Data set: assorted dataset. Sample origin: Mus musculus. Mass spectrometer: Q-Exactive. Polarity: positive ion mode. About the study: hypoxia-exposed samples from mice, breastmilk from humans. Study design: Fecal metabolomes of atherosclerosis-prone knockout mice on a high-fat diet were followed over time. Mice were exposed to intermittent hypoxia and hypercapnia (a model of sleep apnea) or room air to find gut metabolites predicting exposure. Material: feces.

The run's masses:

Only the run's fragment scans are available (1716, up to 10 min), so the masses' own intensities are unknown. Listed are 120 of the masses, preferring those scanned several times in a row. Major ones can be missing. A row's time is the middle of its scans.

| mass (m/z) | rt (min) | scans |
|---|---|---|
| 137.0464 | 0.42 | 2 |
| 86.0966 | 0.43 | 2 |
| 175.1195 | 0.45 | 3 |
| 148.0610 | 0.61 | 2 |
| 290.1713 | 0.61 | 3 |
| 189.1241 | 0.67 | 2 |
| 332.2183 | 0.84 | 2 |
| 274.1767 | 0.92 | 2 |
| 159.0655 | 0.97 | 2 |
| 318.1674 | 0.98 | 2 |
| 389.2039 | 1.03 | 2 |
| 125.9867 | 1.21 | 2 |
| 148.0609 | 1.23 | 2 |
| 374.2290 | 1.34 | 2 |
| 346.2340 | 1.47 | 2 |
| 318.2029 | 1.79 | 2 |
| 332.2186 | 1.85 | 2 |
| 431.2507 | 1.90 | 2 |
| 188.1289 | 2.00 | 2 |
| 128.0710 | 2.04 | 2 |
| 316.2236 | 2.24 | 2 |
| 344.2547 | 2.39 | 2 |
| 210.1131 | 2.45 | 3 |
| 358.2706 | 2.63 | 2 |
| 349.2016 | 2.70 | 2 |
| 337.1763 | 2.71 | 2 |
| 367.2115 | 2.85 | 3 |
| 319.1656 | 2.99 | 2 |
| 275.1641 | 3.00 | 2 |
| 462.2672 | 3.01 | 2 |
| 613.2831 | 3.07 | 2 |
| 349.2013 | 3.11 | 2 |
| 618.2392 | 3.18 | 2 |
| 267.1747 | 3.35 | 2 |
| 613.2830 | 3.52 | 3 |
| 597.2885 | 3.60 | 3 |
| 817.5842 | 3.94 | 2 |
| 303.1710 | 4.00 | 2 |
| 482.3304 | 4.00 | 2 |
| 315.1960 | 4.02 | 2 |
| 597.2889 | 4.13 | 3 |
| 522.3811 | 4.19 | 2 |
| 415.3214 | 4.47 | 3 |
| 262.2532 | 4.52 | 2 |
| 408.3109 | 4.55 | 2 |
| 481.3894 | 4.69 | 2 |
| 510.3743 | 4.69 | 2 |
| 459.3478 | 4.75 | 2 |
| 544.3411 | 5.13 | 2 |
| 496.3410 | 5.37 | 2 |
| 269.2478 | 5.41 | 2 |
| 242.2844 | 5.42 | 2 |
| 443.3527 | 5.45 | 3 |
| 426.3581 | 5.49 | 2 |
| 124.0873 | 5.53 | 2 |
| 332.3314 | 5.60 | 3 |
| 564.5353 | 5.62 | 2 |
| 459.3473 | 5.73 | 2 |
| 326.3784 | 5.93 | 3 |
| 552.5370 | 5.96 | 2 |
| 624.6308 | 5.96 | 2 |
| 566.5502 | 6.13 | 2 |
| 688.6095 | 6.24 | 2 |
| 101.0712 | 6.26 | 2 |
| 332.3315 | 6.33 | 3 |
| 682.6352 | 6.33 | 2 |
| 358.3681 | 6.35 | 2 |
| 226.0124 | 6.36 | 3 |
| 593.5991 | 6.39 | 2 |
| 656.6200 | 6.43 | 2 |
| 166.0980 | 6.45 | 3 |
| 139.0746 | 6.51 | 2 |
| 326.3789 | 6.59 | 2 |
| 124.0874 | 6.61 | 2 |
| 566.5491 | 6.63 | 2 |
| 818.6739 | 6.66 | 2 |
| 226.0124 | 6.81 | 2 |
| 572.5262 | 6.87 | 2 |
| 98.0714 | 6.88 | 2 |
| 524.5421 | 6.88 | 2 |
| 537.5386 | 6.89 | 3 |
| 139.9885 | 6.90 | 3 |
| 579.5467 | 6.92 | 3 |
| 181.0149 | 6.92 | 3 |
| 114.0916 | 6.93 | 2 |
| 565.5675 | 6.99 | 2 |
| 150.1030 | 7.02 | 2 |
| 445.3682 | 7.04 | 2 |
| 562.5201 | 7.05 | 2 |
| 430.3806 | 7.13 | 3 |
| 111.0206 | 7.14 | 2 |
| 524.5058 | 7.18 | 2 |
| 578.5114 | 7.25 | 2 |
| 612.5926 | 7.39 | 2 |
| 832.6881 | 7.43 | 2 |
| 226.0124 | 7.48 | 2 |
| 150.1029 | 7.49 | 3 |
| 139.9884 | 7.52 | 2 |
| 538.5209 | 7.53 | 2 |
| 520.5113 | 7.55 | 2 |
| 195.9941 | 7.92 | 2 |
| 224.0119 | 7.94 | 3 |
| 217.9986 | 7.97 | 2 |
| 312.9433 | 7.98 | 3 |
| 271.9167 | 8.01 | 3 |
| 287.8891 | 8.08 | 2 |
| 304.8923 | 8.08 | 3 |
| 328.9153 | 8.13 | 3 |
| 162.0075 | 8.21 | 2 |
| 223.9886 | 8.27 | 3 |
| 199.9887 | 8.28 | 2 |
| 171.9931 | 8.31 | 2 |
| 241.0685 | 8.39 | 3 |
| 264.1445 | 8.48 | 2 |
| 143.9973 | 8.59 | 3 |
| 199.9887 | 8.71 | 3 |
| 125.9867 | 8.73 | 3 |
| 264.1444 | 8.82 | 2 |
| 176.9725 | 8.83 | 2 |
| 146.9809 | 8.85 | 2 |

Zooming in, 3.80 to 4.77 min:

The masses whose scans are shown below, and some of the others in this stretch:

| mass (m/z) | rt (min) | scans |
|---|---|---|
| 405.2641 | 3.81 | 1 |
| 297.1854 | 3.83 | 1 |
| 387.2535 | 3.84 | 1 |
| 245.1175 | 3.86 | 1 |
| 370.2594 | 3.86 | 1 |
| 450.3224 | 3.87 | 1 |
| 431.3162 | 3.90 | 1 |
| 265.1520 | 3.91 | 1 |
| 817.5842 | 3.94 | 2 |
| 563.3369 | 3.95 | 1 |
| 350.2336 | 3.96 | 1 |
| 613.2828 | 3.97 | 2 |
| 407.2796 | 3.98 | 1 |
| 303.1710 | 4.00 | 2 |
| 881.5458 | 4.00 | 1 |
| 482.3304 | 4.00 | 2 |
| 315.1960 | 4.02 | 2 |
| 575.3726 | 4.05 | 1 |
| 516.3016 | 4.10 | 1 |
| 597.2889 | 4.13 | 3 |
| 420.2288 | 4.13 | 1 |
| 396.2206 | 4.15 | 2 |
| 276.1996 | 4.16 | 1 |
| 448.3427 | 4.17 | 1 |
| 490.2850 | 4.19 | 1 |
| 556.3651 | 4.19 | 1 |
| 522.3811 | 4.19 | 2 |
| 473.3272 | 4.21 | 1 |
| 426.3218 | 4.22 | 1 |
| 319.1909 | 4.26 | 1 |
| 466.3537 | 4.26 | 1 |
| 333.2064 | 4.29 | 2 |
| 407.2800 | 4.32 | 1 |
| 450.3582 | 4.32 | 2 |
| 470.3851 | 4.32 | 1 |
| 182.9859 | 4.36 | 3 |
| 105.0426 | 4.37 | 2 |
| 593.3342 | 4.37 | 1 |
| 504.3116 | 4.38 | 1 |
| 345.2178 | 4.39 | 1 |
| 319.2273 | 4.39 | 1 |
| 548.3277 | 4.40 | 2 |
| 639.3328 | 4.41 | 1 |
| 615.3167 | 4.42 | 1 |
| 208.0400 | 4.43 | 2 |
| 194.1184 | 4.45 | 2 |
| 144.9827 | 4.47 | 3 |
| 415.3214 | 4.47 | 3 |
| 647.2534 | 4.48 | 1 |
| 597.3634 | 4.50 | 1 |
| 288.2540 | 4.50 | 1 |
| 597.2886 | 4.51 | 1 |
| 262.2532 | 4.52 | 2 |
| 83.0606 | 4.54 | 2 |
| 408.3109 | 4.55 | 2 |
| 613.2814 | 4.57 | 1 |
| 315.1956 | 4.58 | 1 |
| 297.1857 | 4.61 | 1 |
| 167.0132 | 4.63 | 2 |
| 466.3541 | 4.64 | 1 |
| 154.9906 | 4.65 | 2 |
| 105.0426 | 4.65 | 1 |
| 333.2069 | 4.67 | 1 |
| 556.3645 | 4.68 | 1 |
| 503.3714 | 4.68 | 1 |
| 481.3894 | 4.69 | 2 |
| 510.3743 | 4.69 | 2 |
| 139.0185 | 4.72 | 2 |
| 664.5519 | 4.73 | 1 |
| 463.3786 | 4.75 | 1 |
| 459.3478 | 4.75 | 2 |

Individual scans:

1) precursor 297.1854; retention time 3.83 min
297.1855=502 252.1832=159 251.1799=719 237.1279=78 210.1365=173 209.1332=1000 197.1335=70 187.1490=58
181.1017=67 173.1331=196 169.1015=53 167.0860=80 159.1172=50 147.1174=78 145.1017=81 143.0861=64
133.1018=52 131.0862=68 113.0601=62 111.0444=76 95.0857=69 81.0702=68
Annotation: [M+H]+ of C20H24O2; a weak lead is CC(C)c1ccc2c(c1)CCC1C3=C(CCC21C)C(=O)OC3 or something close to it. (p = 0.52).
Chance of each structure for C20H24O2 [M+H]+: CC(C)c1ccc2c(c1)CCC1C3=C(CCC21C)C(=O)OC3, p=0.26 | not listed, p=0.74
Peak formulas, by exact mass: 81.0702: C6H9+ | 95.0857: C7H11+ | 111.0444: C6H7O2+ | 113.0601: C6H9O2+ | 131.0862: C10H11+ | 133.1018: C10H13+ | 143.0861: C11H11+ | 145.1017: C11H13+ | 147.1174: C11H15+ | 159.1172: C12H15+ | 167.0860: C13H11+ | 169.1015: C13H13+ | 173.1331: C13H17+ | 181.1017: C14H13+ | 187.1490: C14H19+ | 197.1335: C15H17+ | 209.1332: C16H17+ (loss of C4H8O2) | 237.1279: C17H17O+ (loss of C3H8O) | 251.1799: C19H23+ (loss of CH2O2) | 297.1855: C20H25O2+ precursor

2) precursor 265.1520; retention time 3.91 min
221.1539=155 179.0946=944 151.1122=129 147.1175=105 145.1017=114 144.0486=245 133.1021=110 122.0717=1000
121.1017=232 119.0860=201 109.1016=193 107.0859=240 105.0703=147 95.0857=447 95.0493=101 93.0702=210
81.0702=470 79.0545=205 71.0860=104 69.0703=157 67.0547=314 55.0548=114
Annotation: Low-mass fragments fit 151.1122 C10H15O+, 121.1017 C9H13+, 109.1016 C8H13+, 107.0859 C8H11+, 95.0857 C7H11+, 95.0493 C6H7O+, 93.0702 C7H9+, 81.0702 C6H9+, 79.0545 C6H7+, 71.0860 C5H11+, 69.0703 C5H9+, 67.0547 C5H7+, 55.0548 C4H7+.

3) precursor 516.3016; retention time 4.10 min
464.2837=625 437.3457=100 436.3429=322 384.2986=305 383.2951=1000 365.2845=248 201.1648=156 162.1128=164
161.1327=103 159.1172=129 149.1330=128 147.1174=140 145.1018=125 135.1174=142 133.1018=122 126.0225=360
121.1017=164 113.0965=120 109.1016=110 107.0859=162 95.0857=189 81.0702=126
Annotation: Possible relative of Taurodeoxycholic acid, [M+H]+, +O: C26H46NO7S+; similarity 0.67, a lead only. Low-mass fragments fit 162.1128 C7H16NO3+, 161.1327 C12H17+, 159.1172 C12H15+, 149.1330 C11H17+, 147.1174 C11H15+, 145.1018 C11H13+, 135.1174 C10H15+, 133.1018 C10H13+, 121.1017 C9H13+, 113.0965 C7H13O+, 109.1016 C8H13+, 107.0859 C8H11+, 95.0857 C7H11+, 81.0702 C6H9+.

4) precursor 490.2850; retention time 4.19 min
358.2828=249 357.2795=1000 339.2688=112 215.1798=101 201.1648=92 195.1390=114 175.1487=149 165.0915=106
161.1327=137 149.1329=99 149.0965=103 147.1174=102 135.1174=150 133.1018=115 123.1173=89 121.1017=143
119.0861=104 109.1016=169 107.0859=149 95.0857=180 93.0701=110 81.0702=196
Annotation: Likely formula C24H40O7S ([M+NH4]+, ion C24H44NO7S+). (p = 0.82).
Chance of each structure for C24H40O7S [M+NH4]+: 3-Ketopetromyzonol sulfate, CC(CCCOS(=O)(=O)O)C1CCC2C3C(O)CC4CC(=O)CCC4(C)C3CC(O)C12C, p=0.13 | CC(CCCO)C1CCC2C3C(O)CC4CC(=O)CCC4(C)C3CC(OS(=O)(=O)O)C12C (in silico), p=0.03 | not listed, p=0.84
Peak formulas, by exact mass: 81.0702: C6H9+ | 93.0701: C7H9+ | 95.0857: C7H11+ | 107.0859: C8H11+ | 109.1016: C8H13+ | 119.0861: C9H11+ | 121.1017: C9H13+ | 123.1173: C9H15+ | 133.1018: C10H13+ | 135.1174: C10H15+ | 147.1174: C11H15+ | 149.0965: C10H13O+ | 149.1329: C11H17+ | 161.1327: C12H17+ | 165.0915: C10H13O2+ | 175.1487: C13H19+ | 195.1390: C12H19O2+ | 201.1648: C15H21+ | 215.1798: C16H23+

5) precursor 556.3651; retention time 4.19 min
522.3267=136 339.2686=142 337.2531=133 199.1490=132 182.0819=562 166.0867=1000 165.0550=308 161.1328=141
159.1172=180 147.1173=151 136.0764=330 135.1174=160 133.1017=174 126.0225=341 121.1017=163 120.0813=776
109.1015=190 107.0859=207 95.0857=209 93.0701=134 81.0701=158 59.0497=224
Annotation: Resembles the [M+H]+ spectrum of Phenylalanine conjugated chenodeoxycholic acid (CC(CCC(=O)NC(Cc1ccccc1)C(=O)O)C1CCC2C3C(O)CC4CC(O)CCC4(C)C3CCC12C, m/z 540.3684); the precursor differs by +O. Formula C33H49NO6, [M+H]+. The scaffold is a hypothesis.
Peak formulas, by exact mass: 81.0701: C6H9+ | 93.0701: C7H9+ | 95.0857: C7H11+ | 107.0859: C8H11+ | 109.1015: C8H13+ | 120.0813: C8H10N+ | 121.1017: C9H13+ | 133.1017: C10H13+ | 135.1174: C10H15+ | 136.0764: C8H10NO+ | 147.1173: C11H15+ | 159.1172: C12H15+ | 161.1328: C12H17+ | 165.0550: C9H9O3+ | 166.0867: C9H12NO2+ | 182.0819: C9H12NO3+ | 199.1490: C15H19+ | 337.2531: C24H33O+ | 339.2686: C24H35O+

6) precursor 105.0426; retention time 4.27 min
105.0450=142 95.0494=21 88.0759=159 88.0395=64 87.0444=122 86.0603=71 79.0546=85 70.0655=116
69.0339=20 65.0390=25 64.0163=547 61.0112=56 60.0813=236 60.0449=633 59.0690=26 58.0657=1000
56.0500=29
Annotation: Composition C4H6N2Na+; not identified further. This ion alone may not settle the call.

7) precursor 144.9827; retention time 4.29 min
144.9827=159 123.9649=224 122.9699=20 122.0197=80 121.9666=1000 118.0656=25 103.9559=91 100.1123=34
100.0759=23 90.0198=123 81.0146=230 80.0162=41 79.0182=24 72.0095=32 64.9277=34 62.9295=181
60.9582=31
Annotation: Likely inorganic or metal-containing ion. A better scan would help confirm this. (p = 0.78)

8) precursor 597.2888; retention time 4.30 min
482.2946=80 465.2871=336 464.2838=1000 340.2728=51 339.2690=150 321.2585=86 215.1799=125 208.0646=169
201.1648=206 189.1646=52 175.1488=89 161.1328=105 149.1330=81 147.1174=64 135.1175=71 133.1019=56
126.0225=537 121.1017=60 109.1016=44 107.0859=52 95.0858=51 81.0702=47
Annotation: Composition C26H49N2O9S2+; not identified further.

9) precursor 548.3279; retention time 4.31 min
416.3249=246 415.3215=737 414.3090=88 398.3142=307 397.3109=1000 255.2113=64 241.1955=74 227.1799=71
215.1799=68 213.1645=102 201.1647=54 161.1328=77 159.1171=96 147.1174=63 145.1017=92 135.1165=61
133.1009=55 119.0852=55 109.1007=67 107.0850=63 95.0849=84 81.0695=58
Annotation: Likely formula C27H46O8S ([M+NH4]+, ion C27H50NO8S+).

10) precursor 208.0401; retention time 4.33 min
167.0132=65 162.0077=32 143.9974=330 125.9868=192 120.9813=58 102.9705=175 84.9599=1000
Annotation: Probably not a sample metabolite as such: calcium adduct ion, CaC7H10N3O2+. (p = 0.80)

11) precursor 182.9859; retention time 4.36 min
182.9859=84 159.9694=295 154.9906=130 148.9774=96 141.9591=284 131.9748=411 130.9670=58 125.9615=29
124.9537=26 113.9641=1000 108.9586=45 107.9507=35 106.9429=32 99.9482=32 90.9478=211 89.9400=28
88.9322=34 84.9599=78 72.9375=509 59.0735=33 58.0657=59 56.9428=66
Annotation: Likely inorganic or metal-containing ion. (p = 0.80)

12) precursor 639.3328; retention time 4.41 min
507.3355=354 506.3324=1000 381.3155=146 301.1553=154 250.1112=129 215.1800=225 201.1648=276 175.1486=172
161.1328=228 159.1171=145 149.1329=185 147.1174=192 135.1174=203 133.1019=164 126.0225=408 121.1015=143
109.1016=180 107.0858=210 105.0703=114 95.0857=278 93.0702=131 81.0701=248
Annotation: Likely formula C29H51NO9S2 ([M+NH4]+, ion C29H55N2O9S2+). (p = 0.84).
Peak formulas, by exact mass: 81.0701: C6H9+ | 93.0702: C7H9+ | 95.0857: C7H11+ | 105.0703: C8H9+ | 107.0858: C8H11+ | 109.1016: C8H13+ | 121.1015: C9H13+ | 126.0225: C2H8NO3S+ | 133.1019: C10H13+ | 135.1174: C10H15+ | 147.1174: C11H15+ | 149.1329: C11H17+ | 159.1171: C12H15+ | 161.1328: C12H17+ | 175.1486: C13H19+ | 201.1648: C15H21+ | 215.1800: C16H23+ | 250.1112: C10H20NO4S+ | 301.1553: C17H21N2O3+ | 381.3155: C27H41O+ | 506.3324: C25H48NO9+

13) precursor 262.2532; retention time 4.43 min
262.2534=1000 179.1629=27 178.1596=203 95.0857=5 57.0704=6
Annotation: Likely formula C18H31N ([M+H]+, ion C18H32N+). (p = 0.77).
Chance of each structure for C18H31N [M+H]+: N,N-dihexylaniline, CCCCCCN(CCCCCC)c1ccccc1, p=0.12 | not listed, p=0.88
Peak formulas, by exact mass: 178.1596: C12H20N+ (loss of C6H12) | 262.2534: C18H32N+ precursor

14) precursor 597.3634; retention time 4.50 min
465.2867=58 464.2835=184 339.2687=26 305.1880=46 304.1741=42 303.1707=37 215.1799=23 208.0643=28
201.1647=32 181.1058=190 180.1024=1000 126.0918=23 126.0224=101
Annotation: Tentative composition C33H49N4O6+. This ion alone may not settle the call. (p = 0.54).
Peak formulas, by exact mass: 180.1024: C10H14NO2+ | 305.1880: C17H25N2O3+ | 464.2835: C32H36N2O+•

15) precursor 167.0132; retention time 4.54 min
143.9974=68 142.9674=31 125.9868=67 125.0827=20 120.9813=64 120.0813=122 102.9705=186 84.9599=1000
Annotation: Probably not a sample metabolite as such: calcium adduct ion, CaC5H7N2O2+. (p = 0.86)

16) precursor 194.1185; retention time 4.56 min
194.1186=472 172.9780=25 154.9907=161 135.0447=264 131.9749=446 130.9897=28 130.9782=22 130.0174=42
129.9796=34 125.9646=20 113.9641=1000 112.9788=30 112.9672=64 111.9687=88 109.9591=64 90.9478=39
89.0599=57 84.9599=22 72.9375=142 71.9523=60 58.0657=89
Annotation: Tentative composition C11H16NO2+. A better scan would help confirm this. Some main peaks are unassigned, so the spectrum may be mixed.

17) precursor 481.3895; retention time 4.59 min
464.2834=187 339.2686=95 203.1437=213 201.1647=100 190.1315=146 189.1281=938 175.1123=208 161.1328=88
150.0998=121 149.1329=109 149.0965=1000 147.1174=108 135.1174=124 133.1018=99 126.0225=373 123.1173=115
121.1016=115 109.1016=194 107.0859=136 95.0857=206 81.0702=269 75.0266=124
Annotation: Low-mass fragments fit 161.1328 C12H17+, 149.1329 C11H17+, 149.0965 C10H13O+, 147.1174 C11H15+, 135.1174 C10H15+, 133.1018 C10H13+, 123.1173 C9H15+, 121.1016 C9H13+, 109.1016 C8H13+, 107.0859 C8H11+, 95.0857 C7H11+, 81.0702 C6H9+.

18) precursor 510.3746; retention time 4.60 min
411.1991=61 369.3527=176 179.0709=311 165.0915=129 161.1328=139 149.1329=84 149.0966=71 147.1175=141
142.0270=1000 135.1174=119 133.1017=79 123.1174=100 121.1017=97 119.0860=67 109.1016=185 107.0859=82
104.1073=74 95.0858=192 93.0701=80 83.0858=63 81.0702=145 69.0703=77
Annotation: Ranked ion formulas (unconfirmed): C26H57NO4PS+, score 0.11. Low-mass fragments fit 161.1328 C12H17+, 149.1329 C11H17+, 149.0966 C10H13O+, 147.1175 C11H15+, 135.1174 C10H15+, 133.1017 C10H13+, 123.1174 C9H15+, 121.1017 C9H13+, 119.0860 C9H11+, 109.1016 C8H13+, 107.0859 C8H11+, 104.1073 C5H14NO+, 95.0858 C7H11+, 93.0701 C7H9+, 83.0858 C6H11+, 81.0702 C6H9+, 69.0703 C5H9+.

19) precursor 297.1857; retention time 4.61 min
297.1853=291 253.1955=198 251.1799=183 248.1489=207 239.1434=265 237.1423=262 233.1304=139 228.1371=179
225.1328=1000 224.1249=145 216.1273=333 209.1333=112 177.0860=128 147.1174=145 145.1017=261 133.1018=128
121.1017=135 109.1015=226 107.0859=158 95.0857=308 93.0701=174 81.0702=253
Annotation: Tentative composition C20H25O2+. (p = 0.66).
Peak formulas, by exact mass: 81.0702: C6H9+ | 93.0701: C7H9+ | 95.0857: C7H11+ | 107.0859: C8H11+ | 109.1015: C8H13+ | 121.1017: C9H13+ | 133.1018: C10H13+ | 145.1017: C11H13+ | 147.1174: C11H15+ | 209.1333: C16H17+ (loss of C4H8O2) | 239.1434: C17H19O+ (loss of C3H6O) | 251.1799: C19H23+ (loss of CH2O2) | 253.1955: C19H25+ (loss of CO2) | 297.1853: C20H25O2+ precursor

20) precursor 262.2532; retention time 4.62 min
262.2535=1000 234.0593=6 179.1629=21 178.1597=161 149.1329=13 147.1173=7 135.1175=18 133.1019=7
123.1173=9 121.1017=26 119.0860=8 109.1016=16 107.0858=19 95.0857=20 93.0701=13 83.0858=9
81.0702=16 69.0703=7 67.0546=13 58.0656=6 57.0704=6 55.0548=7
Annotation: Likely formula C18H31N ([M+H]+, ion C18H32N+). (p = 0.71).
Peak formulas, by exact mass: 55.0548: C4H7+ | 67.0546: C5H7+ | 69.0703: C5H9+ | 81.0702: C6H9+ | 83.0858: C6H11+ | 93.0701: C7H9+ | 95.0857: C7H11+ | 107.0858: C8H11+ | 109.1016: C8H13+ | 119.0860: C9H11+ | 121.1017: C9H13+ | 123.1173: C9H15+ | 133.1019: C10H13+ | 135.1175: C10H15+ | 147.1173: C11H15+ | 149.1329: C11H17+ | 178.1597: C12H20N+ (loss of C6H12) | 262.2535: C18H32N+ precursor

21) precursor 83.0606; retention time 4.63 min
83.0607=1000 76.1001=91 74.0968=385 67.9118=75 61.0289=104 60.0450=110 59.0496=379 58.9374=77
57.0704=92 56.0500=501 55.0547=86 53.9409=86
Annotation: Tentatively Fomepizole, Cc1cn[nH]c1 (C4H6N2, [M+H]+).

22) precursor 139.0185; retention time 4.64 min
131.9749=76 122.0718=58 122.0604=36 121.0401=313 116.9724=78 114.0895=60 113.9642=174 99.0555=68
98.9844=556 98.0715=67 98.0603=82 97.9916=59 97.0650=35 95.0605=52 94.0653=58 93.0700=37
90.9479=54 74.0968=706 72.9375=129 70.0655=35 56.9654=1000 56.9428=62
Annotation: Unknown.

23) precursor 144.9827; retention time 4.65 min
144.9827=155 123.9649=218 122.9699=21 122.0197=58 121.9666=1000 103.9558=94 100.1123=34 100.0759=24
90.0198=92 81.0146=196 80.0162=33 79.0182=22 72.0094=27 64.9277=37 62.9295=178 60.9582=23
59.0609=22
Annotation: Likely inorganic or metal-containing ion. A better scan would help confirm this. (p = 0.78)

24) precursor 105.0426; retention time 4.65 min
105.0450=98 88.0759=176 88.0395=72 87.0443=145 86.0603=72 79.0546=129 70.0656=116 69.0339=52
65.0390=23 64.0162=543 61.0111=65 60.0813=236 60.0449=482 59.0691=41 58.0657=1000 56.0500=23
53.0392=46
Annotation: Composition C4H6N2Na+; not identified further. This ion alone may not settle the call. Some main peaks are unassigned, so the spectrum may be mixed.

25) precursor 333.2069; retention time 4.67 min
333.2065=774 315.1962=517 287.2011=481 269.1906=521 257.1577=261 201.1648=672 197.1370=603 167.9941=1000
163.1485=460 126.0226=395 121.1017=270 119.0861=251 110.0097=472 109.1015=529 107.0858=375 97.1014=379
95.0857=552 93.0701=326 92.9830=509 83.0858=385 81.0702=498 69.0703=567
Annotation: Tentative composition C20H29O4+. (p = 0.82).
Peak formulas, by exact mass: 69.0703: C5H9+ | 81.0702: C6H9+ | 83.0858: C6H11+ | 93.0701: C7H9+ | 95.0857: C7H11+ | 97.1014: C7H13+ | 107.0858: C8H11+ | 109.1015: C8H13+ | 119.0861: C9H11+ | 121.1017: C9H13+ | 163.1485: C12H19+ | 201.1648: C15H21+ | 269.1906: C19H25O+ (loss of CH2O2 + H2O) | 287.2011: C19H27O2+ (loss of CH2O2) | 315.1962: C20H27O3+ (loss of H2O) | 333.2065: C20H29O4+ precursor

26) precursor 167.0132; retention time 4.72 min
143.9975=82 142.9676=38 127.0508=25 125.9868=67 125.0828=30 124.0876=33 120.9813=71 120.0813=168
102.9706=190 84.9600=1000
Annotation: Probably not a sample metabolite as such: calcium adduct ion, CaC5H7N2O2+. (p = 0.86)

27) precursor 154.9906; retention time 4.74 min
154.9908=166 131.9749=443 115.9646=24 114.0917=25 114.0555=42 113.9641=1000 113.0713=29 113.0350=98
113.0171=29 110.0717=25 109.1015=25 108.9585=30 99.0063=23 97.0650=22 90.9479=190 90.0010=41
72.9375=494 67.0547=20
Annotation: Likely inorganic or metal-containing ion. (p = 0.80)

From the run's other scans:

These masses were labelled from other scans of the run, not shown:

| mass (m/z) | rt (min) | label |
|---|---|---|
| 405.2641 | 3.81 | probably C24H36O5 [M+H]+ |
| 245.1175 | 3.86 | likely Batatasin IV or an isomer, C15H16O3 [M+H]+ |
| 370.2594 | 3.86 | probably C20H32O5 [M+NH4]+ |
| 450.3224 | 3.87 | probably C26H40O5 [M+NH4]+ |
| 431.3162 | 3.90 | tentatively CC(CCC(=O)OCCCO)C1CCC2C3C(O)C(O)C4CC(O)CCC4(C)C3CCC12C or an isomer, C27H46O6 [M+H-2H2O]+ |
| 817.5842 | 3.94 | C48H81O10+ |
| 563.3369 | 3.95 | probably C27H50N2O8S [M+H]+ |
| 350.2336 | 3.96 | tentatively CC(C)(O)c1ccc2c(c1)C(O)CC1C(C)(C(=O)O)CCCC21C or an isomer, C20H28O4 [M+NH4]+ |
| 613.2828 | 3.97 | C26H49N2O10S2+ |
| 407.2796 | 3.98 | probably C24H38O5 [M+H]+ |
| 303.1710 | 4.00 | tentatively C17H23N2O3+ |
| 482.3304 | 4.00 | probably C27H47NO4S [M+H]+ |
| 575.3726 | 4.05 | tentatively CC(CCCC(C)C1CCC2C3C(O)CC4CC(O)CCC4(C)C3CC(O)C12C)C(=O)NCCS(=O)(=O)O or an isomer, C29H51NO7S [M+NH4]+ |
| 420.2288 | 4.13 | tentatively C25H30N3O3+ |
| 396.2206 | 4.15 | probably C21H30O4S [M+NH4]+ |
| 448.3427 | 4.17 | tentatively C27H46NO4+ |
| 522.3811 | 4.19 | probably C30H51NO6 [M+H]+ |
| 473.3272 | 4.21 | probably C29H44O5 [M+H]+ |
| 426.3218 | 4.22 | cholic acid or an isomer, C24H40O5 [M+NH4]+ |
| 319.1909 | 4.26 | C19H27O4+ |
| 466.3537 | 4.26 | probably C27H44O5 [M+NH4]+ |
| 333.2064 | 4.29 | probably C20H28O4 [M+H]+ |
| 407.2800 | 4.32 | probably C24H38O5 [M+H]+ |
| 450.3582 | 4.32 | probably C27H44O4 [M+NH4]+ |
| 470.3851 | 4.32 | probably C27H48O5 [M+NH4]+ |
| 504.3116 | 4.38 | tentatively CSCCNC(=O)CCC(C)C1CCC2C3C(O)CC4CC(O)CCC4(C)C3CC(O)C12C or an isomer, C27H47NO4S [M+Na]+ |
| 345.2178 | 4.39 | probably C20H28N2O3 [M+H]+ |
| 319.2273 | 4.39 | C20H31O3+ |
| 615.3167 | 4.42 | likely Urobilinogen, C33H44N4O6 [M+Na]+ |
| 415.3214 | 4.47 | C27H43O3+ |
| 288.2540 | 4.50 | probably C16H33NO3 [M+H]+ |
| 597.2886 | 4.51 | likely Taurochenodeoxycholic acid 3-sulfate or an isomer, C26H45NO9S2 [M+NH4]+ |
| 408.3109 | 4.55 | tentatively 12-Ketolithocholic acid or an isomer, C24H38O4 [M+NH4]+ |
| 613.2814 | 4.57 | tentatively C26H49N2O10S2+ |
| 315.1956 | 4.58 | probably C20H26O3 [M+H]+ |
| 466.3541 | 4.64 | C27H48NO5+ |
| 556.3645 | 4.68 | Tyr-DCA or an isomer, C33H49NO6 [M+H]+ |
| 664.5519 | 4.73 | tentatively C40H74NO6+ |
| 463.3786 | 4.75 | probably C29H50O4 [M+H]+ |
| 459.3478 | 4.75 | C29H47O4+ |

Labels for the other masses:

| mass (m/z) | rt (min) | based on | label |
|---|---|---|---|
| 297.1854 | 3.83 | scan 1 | tentatively CC(C)c1ccc2c(c1)CCC1C3=C(CCC21C)C(=O)OC3 or an isomer, C20H24O2 [M+H]+ |
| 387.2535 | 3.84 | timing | probably [M+H-H2O]+ of the molecule that gives 405.2641 (C24H36O5) |
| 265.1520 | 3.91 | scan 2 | not assigned |
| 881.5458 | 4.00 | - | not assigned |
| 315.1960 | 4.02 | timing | probably [M+H-H2O]+ of the molecule that gives 350.2336 (C20H28O4) |
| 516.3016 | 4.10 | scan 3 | not assigned |
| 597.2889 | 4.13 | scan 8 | probably C26H49N2O9S2+ |
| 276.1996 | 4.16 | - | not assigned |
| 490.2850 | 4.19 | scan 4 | probably C24H40O7S [M+NH4]+ |
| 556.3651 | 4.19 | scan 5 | probably C33H49NO6 [M+H]+ |
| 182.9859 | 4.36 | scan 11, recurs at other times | probably an inorganic or metal-containing ion (perhaps background, or a peak's tail) |
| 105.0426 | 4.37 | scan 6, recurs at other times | probably C4H6N2Na+ (perhaps background, or a peak's tail) |
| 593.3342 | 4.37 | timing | probably [M+H]+ of the molecule that gives 615.3167 (likely Urobilinogen) |
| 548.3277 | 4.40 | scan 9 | probably C27H46O8S [M+NH4]+ |
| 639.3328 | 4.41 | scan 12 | probably C29H51NO9S2 [M+NH4]+ |
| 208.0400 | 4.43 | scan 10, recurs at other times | probably a calcium adduct ion (perhaps background, or a peak's tail) |
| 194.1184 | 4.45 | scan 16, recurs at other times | tentatively C11H16NO2+ (the spectrum may be mixed) (perhaps background, or a peak's tail) |
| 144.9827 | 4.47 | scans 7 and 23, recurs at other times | probably an inorganic or metal-containing ion (perhaps background, or a peak's tail) |
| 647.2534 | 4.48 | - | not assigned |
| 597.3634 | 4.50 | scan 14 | tentatively C33H49N4O6+ |
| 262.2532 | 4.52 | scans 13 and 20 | probably C18H31N [M+H]+ |
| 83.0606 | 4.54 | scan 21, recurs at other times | tentatively Fomepizole, C4H6N2 [M+H]+ (perhaps background, or a peak's tail) |
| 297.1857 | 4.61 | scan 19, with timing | probably [M+H-H2O]+ of the molecule that gives 315.1956 (C20H26O3) |
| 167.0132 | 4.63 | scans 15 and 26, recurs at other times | probably a calcium adduct ion (perhaps background, or a peak's tail) |
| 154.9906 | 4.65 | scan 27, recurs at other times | probably an inorganic or metal-containing ion (perhaps background, or a peak's tail) |
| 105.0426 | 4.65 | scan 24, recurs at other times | probably C4H6N2Na+ (the spectrum may be mixed) (perhaps background, or a peak's tail) |
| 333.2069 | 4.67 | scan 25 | tentatively C20H29O4+ |
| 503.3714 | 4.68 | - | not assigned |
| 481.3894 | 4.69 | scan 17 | not assigned |
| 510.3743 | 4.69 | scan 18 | not assigned |
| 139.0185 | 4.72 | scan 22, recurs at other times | not assigned (perhaps background, or a peak's tail) |

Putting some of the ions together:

- At 3.81 min, 2 masses probably come from one molecule, C24H36O5: 405.2641 [M+H]+ and 387.2535 [M+H-H2O]+.
- At 3.96 min, 2 masses probably come from one molecule, tentatively CC(C)(O)c1ccc2c(c1)C(O)CC1C(C)(C(=O)O)CCCC21C or an isomer (C20H28O4): 350.2336 [M+NH4]+ and 315.1960 [M+H-H2O]+.
- At 4.42 min, 2 masses probably come from one molecule, likely Urobilinogen (C33H44N4O6): 615.3167 [M+Na]+ and 593.3342 [M+H]+.
- At 4.58 min, 2 masses probably come from one molecule, C20H26O3: 315.1956 [M+H]+ and 297.1857 [M+H-H2O]+.